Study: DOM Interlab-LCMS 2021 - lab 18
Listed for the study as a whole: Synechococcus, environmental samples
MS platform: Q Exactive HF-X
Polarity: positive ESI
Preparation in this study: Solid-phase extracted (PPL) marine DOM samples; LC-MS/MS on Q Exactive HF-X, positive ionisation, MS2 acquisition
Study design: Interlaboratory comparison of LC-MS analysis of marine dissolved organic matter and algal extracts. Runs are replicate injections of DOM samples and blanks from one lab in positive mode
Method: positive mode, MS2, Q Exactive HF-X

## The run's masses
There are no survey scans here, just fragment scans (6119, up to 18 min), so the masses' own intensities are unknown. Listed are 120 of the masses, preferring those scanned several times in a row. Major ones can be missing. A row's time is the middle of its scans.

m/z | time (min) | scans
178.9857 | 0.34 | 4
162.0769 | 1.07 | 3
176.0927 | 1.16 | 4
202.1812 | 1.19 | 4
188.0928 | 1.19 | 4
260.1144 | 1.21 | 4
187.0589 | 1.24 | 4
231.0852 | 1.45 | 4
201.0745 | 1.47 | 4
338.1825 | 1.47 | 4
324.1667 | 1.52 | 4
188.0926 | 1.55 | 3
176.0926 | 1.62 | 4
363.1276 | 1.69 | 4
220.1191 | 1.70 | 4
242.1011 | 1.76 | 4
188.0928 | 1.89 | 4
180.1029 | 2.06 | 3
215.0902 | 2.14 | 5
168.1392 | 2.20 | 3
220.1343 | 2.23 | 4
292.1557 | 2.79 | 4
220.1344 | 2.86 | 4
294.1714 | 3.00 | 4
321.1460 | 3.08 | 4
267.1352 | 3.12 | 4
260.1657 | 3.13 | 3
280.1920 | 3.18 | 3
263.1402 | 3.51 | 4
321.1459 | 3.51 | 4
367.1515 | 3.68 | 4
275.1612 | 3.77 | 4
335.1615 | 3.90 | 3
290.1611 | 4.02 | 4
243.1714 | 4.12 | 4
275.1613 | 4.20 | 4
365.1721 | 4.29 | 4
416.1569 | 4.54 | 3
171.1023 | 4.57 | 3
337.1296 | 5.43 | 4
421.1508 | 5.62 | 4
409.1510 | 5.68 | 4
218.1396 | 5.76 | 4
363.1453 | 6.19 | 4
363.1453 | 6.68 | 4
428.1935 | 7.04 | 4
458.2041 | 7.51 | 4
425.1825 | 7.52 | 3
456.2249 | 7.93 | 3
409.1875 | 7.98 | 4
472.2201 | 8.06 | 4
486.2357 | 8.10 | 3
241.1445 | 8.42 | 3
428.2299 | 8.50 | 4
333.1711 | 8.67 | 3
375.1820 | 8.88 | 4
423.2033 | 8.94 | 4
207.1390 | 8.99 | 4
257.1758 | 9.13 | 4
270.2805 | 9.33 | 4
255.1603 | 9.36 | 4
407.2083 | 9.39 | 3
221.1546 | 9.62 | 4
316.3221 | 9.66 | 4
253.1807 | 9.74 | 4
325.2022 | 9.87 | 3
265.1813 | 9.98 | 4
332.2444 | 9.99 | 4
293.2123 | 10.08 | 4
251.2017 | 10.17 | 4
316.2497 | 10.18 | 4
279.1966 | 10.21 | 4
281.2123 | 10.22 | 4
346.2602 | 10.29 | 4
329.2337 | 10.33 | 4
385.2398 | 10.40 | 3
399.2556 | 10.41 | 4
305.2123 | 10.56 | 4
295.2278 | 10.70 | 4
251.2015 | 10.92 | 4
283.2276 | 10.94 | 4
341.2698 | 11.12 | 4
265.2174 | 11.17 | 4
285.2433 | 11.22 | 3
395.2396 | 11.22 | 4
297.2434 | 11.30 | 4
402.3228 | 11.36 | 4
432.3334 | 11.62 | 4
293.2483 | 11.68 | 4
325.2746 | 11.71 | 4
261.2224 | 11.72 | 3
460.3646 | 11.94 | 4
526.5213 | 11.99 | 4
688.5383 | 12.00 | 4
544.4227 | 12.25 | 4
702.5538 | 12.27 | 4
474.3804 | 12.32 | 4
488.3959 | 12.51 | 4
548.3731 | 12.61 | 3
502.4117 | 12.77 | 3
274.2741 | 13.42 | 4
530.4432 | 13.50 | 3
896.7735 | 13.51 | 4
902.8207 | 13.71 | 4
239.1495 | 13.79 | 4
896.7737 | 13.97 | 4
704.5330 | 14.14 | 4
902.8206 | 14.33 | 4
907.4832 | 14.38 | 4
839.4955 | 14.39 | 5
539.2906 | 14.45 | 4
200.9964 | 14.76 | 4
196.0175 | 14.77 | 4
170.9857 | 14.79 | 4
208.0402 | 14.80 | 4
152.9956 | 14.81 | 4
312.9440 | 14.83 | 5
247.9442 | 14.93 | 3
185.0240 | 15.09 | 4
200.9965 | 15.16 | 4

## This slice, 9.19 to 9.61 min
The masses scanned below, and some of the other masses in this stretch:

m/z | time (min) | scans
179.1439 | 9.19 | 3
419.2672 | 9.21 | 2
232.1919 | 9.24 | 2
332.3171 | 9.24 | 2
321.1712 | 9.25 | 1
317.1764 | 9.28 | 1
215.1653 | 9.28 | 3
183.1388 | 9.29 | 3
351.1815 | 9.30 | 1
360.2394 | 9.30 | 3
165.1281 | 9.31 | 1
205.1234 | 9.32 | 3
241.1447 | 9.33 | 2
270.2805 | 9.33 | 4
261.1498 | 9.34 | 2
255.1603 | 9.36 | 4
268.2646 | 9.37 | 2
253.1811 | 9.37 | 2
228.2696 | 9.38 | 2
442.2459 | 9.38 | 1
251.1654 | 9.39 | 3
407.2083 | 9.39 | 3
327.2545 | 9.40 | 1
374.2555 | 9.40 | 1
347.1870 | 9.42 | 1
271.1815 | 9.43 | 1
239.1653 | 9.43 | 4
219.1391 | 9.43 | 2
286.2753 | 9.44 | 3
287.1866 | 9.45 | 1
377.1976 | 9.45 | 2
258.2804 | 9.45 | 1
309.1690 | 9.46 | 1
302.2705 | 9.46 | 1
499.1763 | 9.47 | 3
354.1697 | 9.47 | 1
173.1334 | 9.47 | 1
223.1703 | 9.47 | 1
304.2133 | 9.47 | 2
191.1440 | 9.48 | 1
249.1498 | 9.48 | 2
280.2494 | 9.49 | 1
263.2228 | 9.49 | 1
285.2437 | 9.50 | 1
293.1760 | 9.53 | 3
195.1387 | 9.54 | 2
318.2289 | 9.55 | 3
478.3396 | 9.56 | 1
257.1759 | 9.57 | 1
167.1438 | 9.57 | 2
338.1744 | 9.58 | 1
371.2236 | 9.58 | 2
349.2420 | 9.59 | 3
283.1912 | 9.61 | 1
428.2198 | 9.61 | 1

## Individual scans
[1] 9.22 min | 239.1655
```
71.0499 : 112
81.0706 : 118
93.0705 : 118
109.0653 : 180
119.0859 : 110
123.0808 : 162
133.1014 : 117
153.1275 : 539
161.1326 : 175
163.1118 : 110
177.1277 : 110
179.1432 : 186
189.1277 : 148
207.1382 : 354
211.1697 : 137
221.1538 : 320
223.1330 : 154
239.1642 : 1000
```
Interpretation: Ion formula C14H23O3+; adduct and structure open.
Peak assignments: 71.0499 = C4H7O+; 81.0706 = C6H9+; 93.0705 = C7H9+; 109.0653 = C7H9O+; 119.0859 = C9H11+; 123.0808 = C8H11O+; 133.1014 = C10H13+; 153.1275 = C10H17O+; 161.1326 = C12H17+; 163.1118 = C11H15O+; 177.1277 = C12H17O+; 179.1432 = C12H19O+; 189.1277 = C13H17O+; 207.1382 = C13H19O2+; 211.1697 = C13H23O2+; 221.1538 = C14H21O2+; 223.1330 = C13H19O3+; 239.1642 = C14H23O3+ precursor

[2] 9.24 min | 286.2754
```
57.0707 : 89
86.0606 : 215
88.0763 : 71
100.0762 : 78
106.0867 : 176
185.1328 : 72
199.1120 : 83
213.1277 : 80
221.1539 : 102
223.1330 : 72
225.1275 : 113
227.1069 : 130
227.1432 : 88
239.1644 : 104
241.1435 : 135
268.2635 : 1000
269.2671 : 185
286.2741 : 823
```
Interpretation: Ion C17H36NO2+, likely [M+H]+ of C17H35NO2; structure open.
Peak assignments: 57.0707 = C4H9+; 86.0606 = C4H8NO+; 88.0763 = C4H10NO+; 100.0762 = C5H10NO+; 106.0867 = C4H12NO2+; 268.2635 = C17H34NO+; 286.2741 = C17H36NO2+ precursor

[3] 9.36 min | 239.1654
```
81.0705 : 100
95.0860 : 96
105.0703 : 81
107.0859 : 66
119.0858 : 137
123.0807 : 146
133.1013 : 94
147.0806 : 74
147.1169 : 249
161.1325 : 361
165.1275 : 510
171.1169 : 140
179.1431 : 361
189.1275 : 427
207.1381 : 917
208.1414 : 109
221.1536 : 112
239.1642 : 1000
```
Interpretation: Level 3: related to the [M+H]+ ion of Methyl jasmonate, CCC=CCC1C(=O)CCC1CC(=O)OC, with +CH2 (+14.0157 Da). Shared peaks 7, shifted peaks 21. So [M+H]+ of C14H22O3. Likely change: one more CH2 (methylated form or homolog). The link is tentative.
Peak assignments: 81.0705 = C6H9+; 95.0860 = C7H11+; 105.0703 = C8H9+; 107.0859 = C8H11+; 119.0858 = C9H11+; 123.0807 = C8H11O+; 133.1013 = C10H13+; 147.1169 = C11H15+; 161.1325 = C12H17+; 165.1275 = C11H17O+; 179.1431 = C12H19O+; 189.1275 = C13H17O+; 207.1381 = C13H19O2+; 221.1536 = C14H21O2+; 239.1642 = C14H23O3+ precursor

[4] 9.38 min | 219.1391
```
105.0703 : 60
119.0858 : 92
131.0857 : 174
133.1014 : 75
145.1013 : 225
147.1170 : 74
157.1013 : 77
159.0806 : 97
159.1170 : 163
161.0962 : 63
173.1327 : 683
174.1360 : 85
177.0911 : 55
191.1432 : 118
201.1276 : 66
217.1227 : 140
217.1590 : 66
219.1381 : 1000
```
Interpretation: Ion formula C14H19O2+; adduct and structure open.
Peak assignments: 105.0703 = C8H9+; 119.0858 = C9H11+; 131.0857 = C10H11+; 133.1014 = C10H13+; 145.1013 = C11H13+; 147.1170 = C11H15+; 157.1013 = C12H13+; 159.0806 = C11H11O+; 159.1170 = C12H15+; 161.0962 = C11H13O+; 173.1327 = C13H17+; 177.0911 = C11H13O2+; 191.1432 = C13H19O+; 201.1276 = C14H17O+; 219.1381 = C14H19O2+ precursor

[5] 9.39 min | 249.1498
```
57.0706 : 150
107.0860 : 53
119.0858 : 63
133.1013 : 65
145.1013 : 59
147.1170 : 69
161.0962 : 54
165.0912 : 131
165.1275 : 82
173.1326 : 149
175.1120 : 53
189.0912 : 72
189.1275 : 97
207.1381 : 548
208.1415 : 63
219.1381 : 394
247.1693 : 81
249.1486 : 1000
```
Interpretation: Ion formula C15H21O3+; adduct and structure open.
Peak assignments: 57.0706 = C4H9+; 107.0860 = C8H11+; 119.0858 = C9H11+; 133.1013 = C10H13+; 145.1013 = C11H13+; 147.1170 = C11H15+; 161.0962 = C11H13O+; 165.0912 = C10H13O2+; 165.1275 = C11H17O+; 173.1326 = C13H17+; 175.1120 = C12H15O+; 189.0912 = C12H13O2+; 189.1275 = C13H17O+; 207.1381 = C13H19O2+; 219.1381 = C14H19O2+; 249.1486 = C15H21O3+ precursor

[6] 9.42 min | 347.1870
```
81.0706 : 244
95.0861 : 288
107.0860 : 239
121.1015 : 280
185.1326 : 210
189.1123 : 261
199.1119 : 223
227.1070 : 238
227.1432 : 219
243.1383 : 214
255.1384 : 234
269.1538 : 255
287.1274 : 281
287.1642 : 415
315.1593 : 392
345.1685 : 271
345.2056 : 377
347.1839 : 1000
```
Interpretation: Ion C20H27O5+, likely [M+H]+ of C20H26O5; structure open.
Peak assignments: 81.0706 = C6H9+; 95.0861 = C7H11+; 107.0860 = C8H11+; 121.1015 = C9H13+; 185.1326 = C14H17+; 189.1123 = C9H17O4+; 199.1119 = C14H15O+; 227.1070 = C15H15O2+; 227.1432 = C16H19O+; 243.1383 = C16H19O2+; 255.1384 = C17H19O2+; 269.1538 = C18H21O2+; 287.1274 = C17H19O4+; 287.1642 = C18H23O3+; 315.1593 = C19H23O4+; 347.1839 = C20H27O5+ precursor
Ranked candidates for C20H26O5 [M+H]+: Gibberellin A37, C=C1CC23CC1CCC2C12CCC(O)C(C)(C(=O)OC1)C2C3C(=O)O (0.06); COC(=O)C1C2C3(C)CCCC2(COC3=O)C2CCC3CC12CC3=O (0.04); gibberellin A4 methyl ester, C=C1CC23CC1CCC2C12CCC(O)C(C)(C(=O)O1)C2C3C(=O)OC (0.04); not listed (0.86)

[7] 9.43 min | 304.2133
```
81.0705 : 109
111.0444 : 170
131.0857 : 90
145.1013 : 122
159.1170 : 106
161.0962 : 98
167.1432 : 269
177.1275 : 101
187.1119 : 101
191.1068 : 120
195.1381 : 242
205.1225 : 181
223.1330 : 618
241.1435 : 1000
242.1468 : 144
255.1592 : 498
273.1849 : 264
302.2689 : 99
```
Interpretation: Ion C15H30NO5+, likely [M+NH4]+ of C15H26O5; structure open.
Peak assignments: 81.0705 = C6H9+; 111.0444 = C6H7O2+; 131.0857 = C10H11+; 145.1013 = C11H13+; 159.1170 = C12H15+; 161.0962 = C11H13O+; 167.1432 = C11H19O+; 177.1275 = C12H17O+; 187.1119 = C13H15O+; 191.1068 = C12H15O2+; 195.1381 = C12H19O2+; 205.1225 = C13H17O2+; 223.1330 = C13H19O3+; 241.1435 = C13H21O4+; 255.1592 = C14H23O4+

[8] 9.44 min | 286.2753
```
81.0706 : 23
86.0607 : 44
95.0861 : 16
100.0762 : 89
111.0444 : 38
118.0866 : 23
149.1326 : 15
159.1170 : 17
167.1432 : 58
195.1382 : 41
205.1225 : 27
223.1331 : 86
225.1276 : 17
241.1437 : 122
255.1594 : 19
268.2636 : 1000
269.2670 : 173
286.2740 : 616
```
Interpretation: Ion formula C17H36NO2+; adduct and structure open.
Peak assignments: 86.0607 = C4H8NO+; 100.0762 = C5H10NO+; 268.2636 = C17H34NO+; 286.2740 = C17H36NO2+ precursor

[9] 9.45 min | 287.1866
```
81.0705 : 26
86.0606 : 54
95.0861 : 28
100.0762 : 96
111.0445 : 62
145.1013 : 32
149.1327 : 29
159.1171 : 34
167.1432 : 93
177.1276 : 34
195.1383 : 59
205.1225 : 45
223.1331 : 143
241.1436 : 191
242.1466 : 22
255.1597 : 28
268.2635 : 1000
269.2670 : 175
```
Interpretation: Ion formula probably C15H27O5+. Some main peaks are unassigned, so the spectrum may be mixed.

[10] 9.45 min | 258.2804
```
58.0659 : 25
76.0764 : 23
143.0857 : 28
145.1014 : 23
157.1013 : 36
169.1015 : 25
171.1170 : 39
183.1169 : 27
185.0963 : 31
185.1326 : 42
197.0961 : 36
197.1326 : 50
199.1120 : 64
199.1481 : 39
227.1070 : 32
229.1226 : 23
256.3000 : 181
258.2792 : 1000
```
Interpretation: Ion formula probably C16H36NO+.

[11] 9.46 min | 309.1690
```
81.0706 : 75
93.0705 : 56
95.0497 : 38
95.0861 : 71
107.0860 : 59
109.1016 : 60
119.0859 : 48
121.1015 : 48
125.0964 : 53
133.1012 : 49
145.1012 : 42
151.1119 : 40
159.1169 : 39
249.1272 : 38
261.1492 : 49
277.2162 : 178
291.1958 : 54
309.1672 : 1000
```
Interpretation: Elutes with scan 7, and together they fit one molecule, C15H26O5, as [M+NH4]+ there and [M+Na]+ here. That would make the ion C15H26NaO5+.
Peak assignments: 81.0706 = C6H9+; 93.0705 = C7H9+; 95.0497 = C6H7O+; 95.0861 = C7H11+; 107.0860 = C8H11+; 109.1016 = C8H13+; 119.0859 = C9H11+; 121.1015 = C9H13+; 125.0964 = C8H13O+; 133.1012 = C10H13+; 145.1012 = C11H13+; 151.1119 = C10H15O+; 159.1169 = C12H15+; 309.1672 = C15H26NaO5+ precursor

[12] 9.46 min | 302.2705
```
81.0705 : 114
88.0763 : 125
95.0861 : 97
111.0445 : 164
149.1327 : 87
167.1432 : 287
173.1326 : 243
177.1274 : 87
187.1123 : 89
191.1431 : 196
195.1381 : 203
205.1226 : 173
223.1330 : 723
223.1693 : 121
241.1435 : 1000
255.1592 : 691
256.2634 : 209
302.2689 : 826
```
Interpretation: Ion formula probably C17H36NO3+. This ion alone may not settle the call. Some main peaks are unassigned, so the spectrum may be mixed.

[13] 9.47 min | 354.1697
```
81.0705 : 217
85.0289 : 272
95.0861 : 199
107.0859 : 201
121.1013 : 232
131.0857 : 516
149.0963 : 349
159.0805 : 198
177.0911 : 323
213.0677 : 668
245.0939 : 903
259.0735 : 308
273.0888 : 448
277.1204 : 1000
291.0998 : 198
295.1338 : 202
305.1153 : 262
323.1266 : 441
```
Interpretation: Reads as metal adduct ion.

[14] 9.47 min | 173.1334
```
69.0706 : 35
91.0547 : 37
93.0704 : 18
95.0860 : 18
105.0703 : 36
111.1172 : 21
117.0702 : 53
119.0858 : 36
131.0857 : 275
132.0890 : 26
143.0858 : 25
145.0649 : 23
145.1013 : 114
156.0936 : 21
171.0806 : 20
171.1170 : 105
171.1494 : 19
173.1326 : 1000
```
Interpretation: Ion formula C13H17+; adduct and structure open.
Peak assignments: 69.0706 = C5H9+; 91.0547 = C7H7+; 93.0704 = C7H9+; 95.0860 = C7H11+; 105.0703 = C8H9+; 117.0702 = C9H9+; 119.0858 = C9H11+; 131.0857 = C10H11+; 143.0858 = C11H11+; 145.1013 = C11H13+; 173.1326 = C13H17+ precursor

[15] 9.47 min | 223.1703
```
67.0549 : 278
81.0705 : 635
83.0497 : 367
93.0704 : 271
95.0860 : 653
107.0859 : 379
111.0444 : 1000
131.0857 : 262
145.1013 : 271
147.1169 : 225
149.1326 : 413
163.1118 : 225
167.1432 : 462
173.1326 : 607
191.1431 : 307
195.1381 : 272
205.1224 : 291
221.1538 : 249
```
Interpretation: Ion formula C14H23O2+; adduct and structure open.
Peak assignments: 67.0549 = C5H7+; 81.0705 = C6H9+; 83.0497 = C5H7O+; 93.0704 = C7H9+; 95.0860 = C7H11+; 107.0859 = C8H11+; 111.0444 = C6H7O2+; 145.1013 = C11H13+; 147.1169 = C11H15+; 149.1326 = C11H17+; 163.1118 = C11H15O+; 167.1432 = C11H19O+; 173.1326 = C13H17+; 191.1431 = C13H19O+; 195.1381 = C12H19O2+

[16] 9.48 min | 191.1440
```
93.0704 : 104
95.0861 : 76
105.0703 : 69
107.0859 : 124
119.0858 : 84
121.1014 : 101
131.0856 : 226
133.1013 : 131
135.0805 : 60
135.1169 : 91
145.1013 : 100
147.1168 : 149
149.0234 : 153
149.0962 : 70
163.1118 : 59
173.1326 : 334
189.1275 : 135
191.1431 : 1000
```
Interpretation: Ion formula C13H19O+; adduct and structure open.
Peak assignments: 93.0704 = C7H9+; 95.0861 = C7H11+; 105.0703 = C8H9+; 107.0859 = C8H11+; 119.0858 = C9H11+; 121.1014 = C9H13+; 131.0856 = C10H11+; 133.1013 = C10H13+; 135.0805 = C9H11O+; 135.1169 = C10H15+; 145.1013 = C11H13+; 147.1168 = C11H15+; 149.0962 = C10H13O+; 163.1118 = C11H15O+; 173.1326 = C13H17+; 191.1431 = C13H19O+ precursor

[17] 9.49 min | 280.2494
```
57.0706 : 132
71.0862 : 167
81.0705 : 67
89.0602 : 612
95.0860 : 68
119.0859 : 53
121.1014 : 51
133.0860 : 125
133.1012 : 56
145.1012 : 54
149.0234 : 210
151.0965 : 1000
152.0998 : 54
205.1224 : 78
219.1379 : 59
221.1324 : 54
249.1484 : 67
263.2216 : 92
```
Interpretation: Tentatively 2-[2-(2-octoxyethoxy)ethoxy]ethanol, CCCCCCCCOCCOCCOCCO (C14H30O4, [M+NH4]+). Likely class: Organooxygen compounds.
Peak assignments: 57.0706 = C4H9+; 71.0862 = C5H11+; 81.0705 = C6H9+; 95.0860 = C7H11+; 119.0859 = C9H11+; 121.1014 = C9H13+; 133.1012 = C10H13+; 151.0965 = C6H15O4+; 263.2216 = C14H31O4+
Ranked candidates for C14H30O4 [M+NH4]+: 2-[2-(2-octoxyethoxy)ethoxy]ethanol, CCCCCCCCOCCOCCOCCO (0.54); 2-[2-[2-(2-ethylhexoxy)ethoxy]ethoxy]ethanol, CCCCC(CC)COCCOCCOCCO (0.03); not listed (0.43)

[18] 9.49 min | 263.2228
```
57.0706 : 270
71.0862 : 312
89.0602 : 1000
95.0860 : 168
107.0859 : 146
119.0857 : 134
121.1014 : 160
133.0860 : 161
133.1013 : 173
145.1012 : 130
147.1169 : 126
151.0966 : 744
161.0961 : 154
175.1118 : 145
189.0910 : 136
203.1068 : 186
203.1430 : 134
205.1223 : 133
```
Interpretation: Elutes with scan 17, and together they fit one molecule, C14H30O4, as [M+NH4]+ there and [M+H]+ here. [M+H]+ of C14H30O4; a weak lead is 2-[2-(2-octoxyethoxy)ethoxy]ethanol, CCCCCCCCOCCOCCOCCO or something close to it. Likely class: Organooxygen compounds.
Peak assignments: 57.0706 = C4H9+; 71.0862 = C5H11+; 95.0860 = C7H11+; 107.0859 = C8H11+; 119.0857 = C9H11+; 121.1014 = C9H13+; 133.1013 = C10H13+; 147.1169 = C11H15+; 151.0966 = C6H15O4+
Ranked candidates for C14H30O4 [M+H]+: 2-[2-(2-octoxyethoxy)ethoxy]ethanol, CCCCCCCCOCCOCCOCCO (0.37); not listed (0.63)

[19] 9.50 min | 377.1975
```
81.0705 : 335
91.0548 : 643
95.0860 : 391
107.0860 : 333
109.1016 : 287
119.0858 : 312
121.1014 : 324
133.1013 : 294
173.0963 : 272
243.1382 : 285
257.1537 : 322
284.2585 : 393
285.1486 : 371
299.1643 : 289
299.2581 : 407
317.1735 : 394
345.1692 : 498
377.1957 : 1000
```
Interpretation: Ion C21H29O6+, likely [M+H]+ of C21H28O6; structure open. This scan alone may not settle the call.
Peak assignments: 81.0705 = C6H9+; 91.0548 = C7H7+; 95.0860 = C7H11+; 107.0860 = C8H11+; 109.1016 = C8H13+; 119.0858 = C9H11+; 121.1014 = C9H13+; 133.1013 = C10H13+; 173.0963 = C12H13O+; 243.1382 = C16H19O2+; 257.1537 = C17H21O2+; 285.1486 = C18H21O3+; 299.1643 = C19H23O3+; 345.1692 = C20H25O5+; 377.1957 = C21H29O6+ precursor

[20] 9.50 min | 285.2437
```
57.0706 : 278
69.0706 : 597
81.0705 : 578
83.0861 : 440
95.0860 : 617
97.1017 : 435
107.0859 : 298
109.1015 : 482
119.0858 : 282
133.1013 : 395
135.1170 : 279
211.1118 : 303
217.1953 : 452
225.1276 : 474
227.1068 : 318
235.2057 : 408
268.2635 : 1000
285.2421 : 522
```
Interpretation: Ion C17H33O3+, likely [M+H]+ of C17H32O3; structure open.
Peak assignments: 57.0706 = C4H9+; 69.0706 = C5H9+; 81.0705 = C6H9+; 83.0861 = C6H11+; 95.0860 = C7H11+; 97.1017 = C7H13+; 107.0859 = C8H11+; 109.1015 = C8H13+; 119.0858 = C9H11+; 133.1013 = C10H13+; 135.1170 = C10H15+; 217.1953 = C16H25+; 235.2057 = C16H27O+; 285.2421 = C17H33O3+ precursor

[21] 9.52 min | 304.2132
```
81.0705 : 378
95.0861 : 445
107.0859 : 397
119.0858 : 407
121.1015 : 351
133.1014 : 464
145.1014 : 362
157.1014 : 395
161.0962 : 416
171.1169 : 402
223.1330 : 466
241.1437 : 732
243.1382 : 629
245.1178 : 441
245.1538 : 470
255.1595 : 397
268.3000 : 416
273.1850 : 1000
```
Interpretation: Ion C15H30NO5+, likely [M+NH4]+ of C15H26O5; structure open.
Peak assignments: 81.0705 = C6H9+; 95.0861 = C7H11+; 107.0859 = C8H11+; 119.0858 = C9H11+; 121.1015 = C9H13+; 133.1014 = C10H13+; 145.1014 = C11H13+; 157.1014 = C12H13+; 161.0962 = C11H13O+; 171.1169 = C13H15+; 223.1330 = C13H19O3+; 241.1437 = C13H21O4+; 255.1595 = C14H23O4+

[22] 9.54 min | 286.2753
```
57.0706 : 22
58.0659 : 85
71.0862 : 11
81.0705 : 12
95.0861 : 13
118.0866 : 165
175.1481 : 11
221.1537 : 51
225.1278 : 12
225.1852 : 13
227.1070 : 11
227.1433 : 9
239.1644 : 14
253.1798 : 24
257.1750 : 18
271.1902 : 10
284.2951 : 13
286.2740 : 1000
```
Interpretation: Ion formula C17H36NO2+; adduct and structure open.
Peak assignments: 57.0706 = C4H9+; 58.0659 = C3H8N+; 71.0862 = C5H11+; 81.0705 = C6H9+; 95.0861 = C7H11+; 118.0866 = C5H12NO2+; 286.2740 = C17H36NO2+ precursor

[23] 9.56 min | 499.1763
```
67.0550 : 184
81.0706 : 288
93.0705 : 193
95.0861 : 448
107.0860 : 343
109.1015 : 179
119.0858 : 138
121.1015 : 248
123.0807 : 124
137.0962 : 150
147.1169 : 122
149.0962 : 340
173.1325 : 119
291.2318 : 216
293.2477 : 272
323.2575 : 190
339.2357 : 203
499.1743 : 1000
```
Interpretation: By mass alone: 173.1325 C13H17+, 147.1169 C11H15+, 121.1015 C9H13+, 119.0858 C9H11+, 109.1015 C8H13+, 107.0860 C8H11+, 95.0861 C7H11+, 93.0705 C7H9+, 81.0706 C6H9+, 67.0550 C5H7+. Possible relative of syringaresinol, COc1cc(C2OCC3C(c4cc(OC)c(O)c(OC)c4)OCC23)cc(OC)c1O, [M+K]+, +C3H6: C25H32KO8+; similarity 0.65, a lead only.

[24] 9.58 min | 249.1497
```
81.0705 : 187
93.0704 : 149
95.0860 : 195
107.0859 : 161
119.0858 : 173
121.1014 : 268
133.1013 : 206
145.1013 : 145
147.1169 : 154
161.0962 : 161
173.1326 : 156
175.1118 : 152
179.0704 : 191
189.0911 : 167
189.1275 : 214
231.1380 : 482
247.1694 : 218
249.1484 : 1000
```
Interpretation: Ion formula C15H21O3+; adduct and structure open.
Peak assignments: 81.0705 = C6H9+; 93.0704 = C7H9+; 95.0860 = C7H11+; 107.0859 = C8H11+; 119.0858 = C9H11+; 121.1014 = C9H13+; 133.1013 = C10H13+; 145.1013 = C11H13+; 147.1169 = C11H15+; 161.0962 = C11H13O+; 173.1326 = C13H17+; 175.1118 = C12H15O+; 179.0704 = C10H11O3+; 189.0911 = C12H13O2+; 189.1275 = C13H17O+; 231.1380 = C15H19O2+; 249.1484 = C15H21O3+ precursor

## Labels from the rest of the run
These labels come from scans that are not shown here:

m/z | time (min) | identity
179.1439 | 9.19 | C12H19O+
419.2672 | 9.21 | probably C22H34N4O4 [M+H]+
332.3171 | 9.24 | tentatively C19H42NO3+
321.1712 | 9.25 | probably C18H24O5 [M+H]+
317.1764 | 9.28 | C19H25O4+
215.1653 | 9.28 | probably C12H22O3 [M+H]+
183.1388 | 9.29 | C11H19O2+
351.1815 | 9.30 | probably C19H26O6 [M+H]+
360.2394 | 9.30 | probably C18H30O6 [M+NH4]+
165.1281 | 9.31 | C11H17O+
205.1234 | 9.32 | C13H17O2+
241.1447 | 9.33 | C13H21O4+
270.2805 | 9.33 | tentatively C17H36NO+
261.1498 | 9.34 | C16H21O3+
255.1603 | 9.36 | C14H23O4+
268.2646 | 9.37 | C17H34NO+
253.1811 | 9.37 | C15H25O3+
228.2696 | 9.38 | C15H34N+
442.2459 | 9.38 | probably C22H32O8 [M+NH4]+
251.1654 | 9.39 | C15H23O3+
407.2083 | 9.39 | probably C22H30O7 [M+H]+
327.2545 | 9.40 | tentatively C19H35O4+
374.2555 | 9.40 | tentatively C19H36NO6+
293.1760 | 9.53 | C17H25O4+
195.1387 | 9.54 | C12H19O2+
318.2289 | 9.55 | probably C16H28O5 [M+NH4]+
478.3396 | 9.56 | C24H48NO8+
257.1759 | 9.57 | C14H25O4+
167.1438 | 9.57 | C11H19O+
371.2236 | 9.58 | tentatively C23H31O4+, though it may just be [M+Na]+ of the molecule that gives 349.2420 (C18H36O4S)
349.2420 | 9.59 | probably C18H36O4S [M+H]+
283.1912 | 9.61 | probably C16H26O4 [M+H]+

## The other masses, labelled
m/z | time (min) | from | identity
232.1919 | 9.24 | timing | probably [M+NH4]+ of the molecule that gives 215.1653 (C12H22O3)
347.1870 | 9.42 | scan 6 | probably C20H26O5 [M+H]+
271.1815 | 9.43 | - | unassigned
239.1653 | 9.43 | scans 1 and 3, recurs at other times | probably C14H22O3 [M+H]+ (perhaps background, or a peak's tail)
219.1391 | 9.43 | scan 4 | C14H19O2+
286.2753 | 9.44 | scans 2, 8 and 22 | probably C17H35NO2 [M+H]+
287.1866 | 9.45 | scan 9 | tentatively C15H27O5+ (the spectrum may be mixed)
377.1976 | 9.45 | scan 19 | probably C21H28O6 [M+H]+
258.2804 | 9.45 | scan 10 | tentatively C16H36NO+
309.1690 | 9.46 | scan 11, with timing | probably [M+Na]+ of the molecule that gives 304.2133 (C15H26O5)
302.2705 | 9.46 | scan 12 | tentatively C17H36NO3+ (the spectrum may be mixed)
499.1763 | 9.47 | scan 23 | unassigned
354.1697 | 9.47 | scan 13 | probably a metal adduct ion
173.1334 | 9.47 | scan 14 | C13H17+
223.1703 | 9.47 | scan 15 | C14H23O2+
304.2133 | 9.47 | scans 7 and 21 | probably C15H26O5 [M+NH4]+
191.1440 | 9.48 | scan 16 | C13H19O+
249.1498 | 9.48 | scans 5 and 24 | C15H21O3+
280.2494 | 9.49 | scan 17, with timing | probably [M+NH4]+ of the molecule that gives 263.2228 (tentatively 2-[2-(2-octoxyethoxy)ethoxy]ethanol or an isomer), usually a lab contaminant
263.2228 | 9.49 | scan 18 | tentatively 2-[2-(2-octoxyethoxy)ethoxy]ethanol or an isomer, C14H30O4 [M+H]+, usually a lab contaminant
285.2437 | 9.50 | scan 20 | probably C17H32O3 [M+H]+
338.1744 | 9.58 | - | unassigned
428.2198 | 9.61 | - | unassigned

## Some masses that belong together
- At 9.28 min, 2 masses probably come from one molecule, C12H22O3: 215.1653 [M+H]+ and 232.1919 [M+NH4]+.
- At 9.47 min, 2 masses probably come from one molecule, C15H26O5: 304.2133 [M+NH4]+ and 309.1690 [M+Na]+.
- At 9.49 min, 2 masses probably come from one molecule, tentatively 2-[2-(2-octoxyethoxy)ethoxy]ethanol or an isomer (C14H30O4), usually a lab contaminant: 263.2228 [M+H]+ and 280.2494 [M+NH4]+.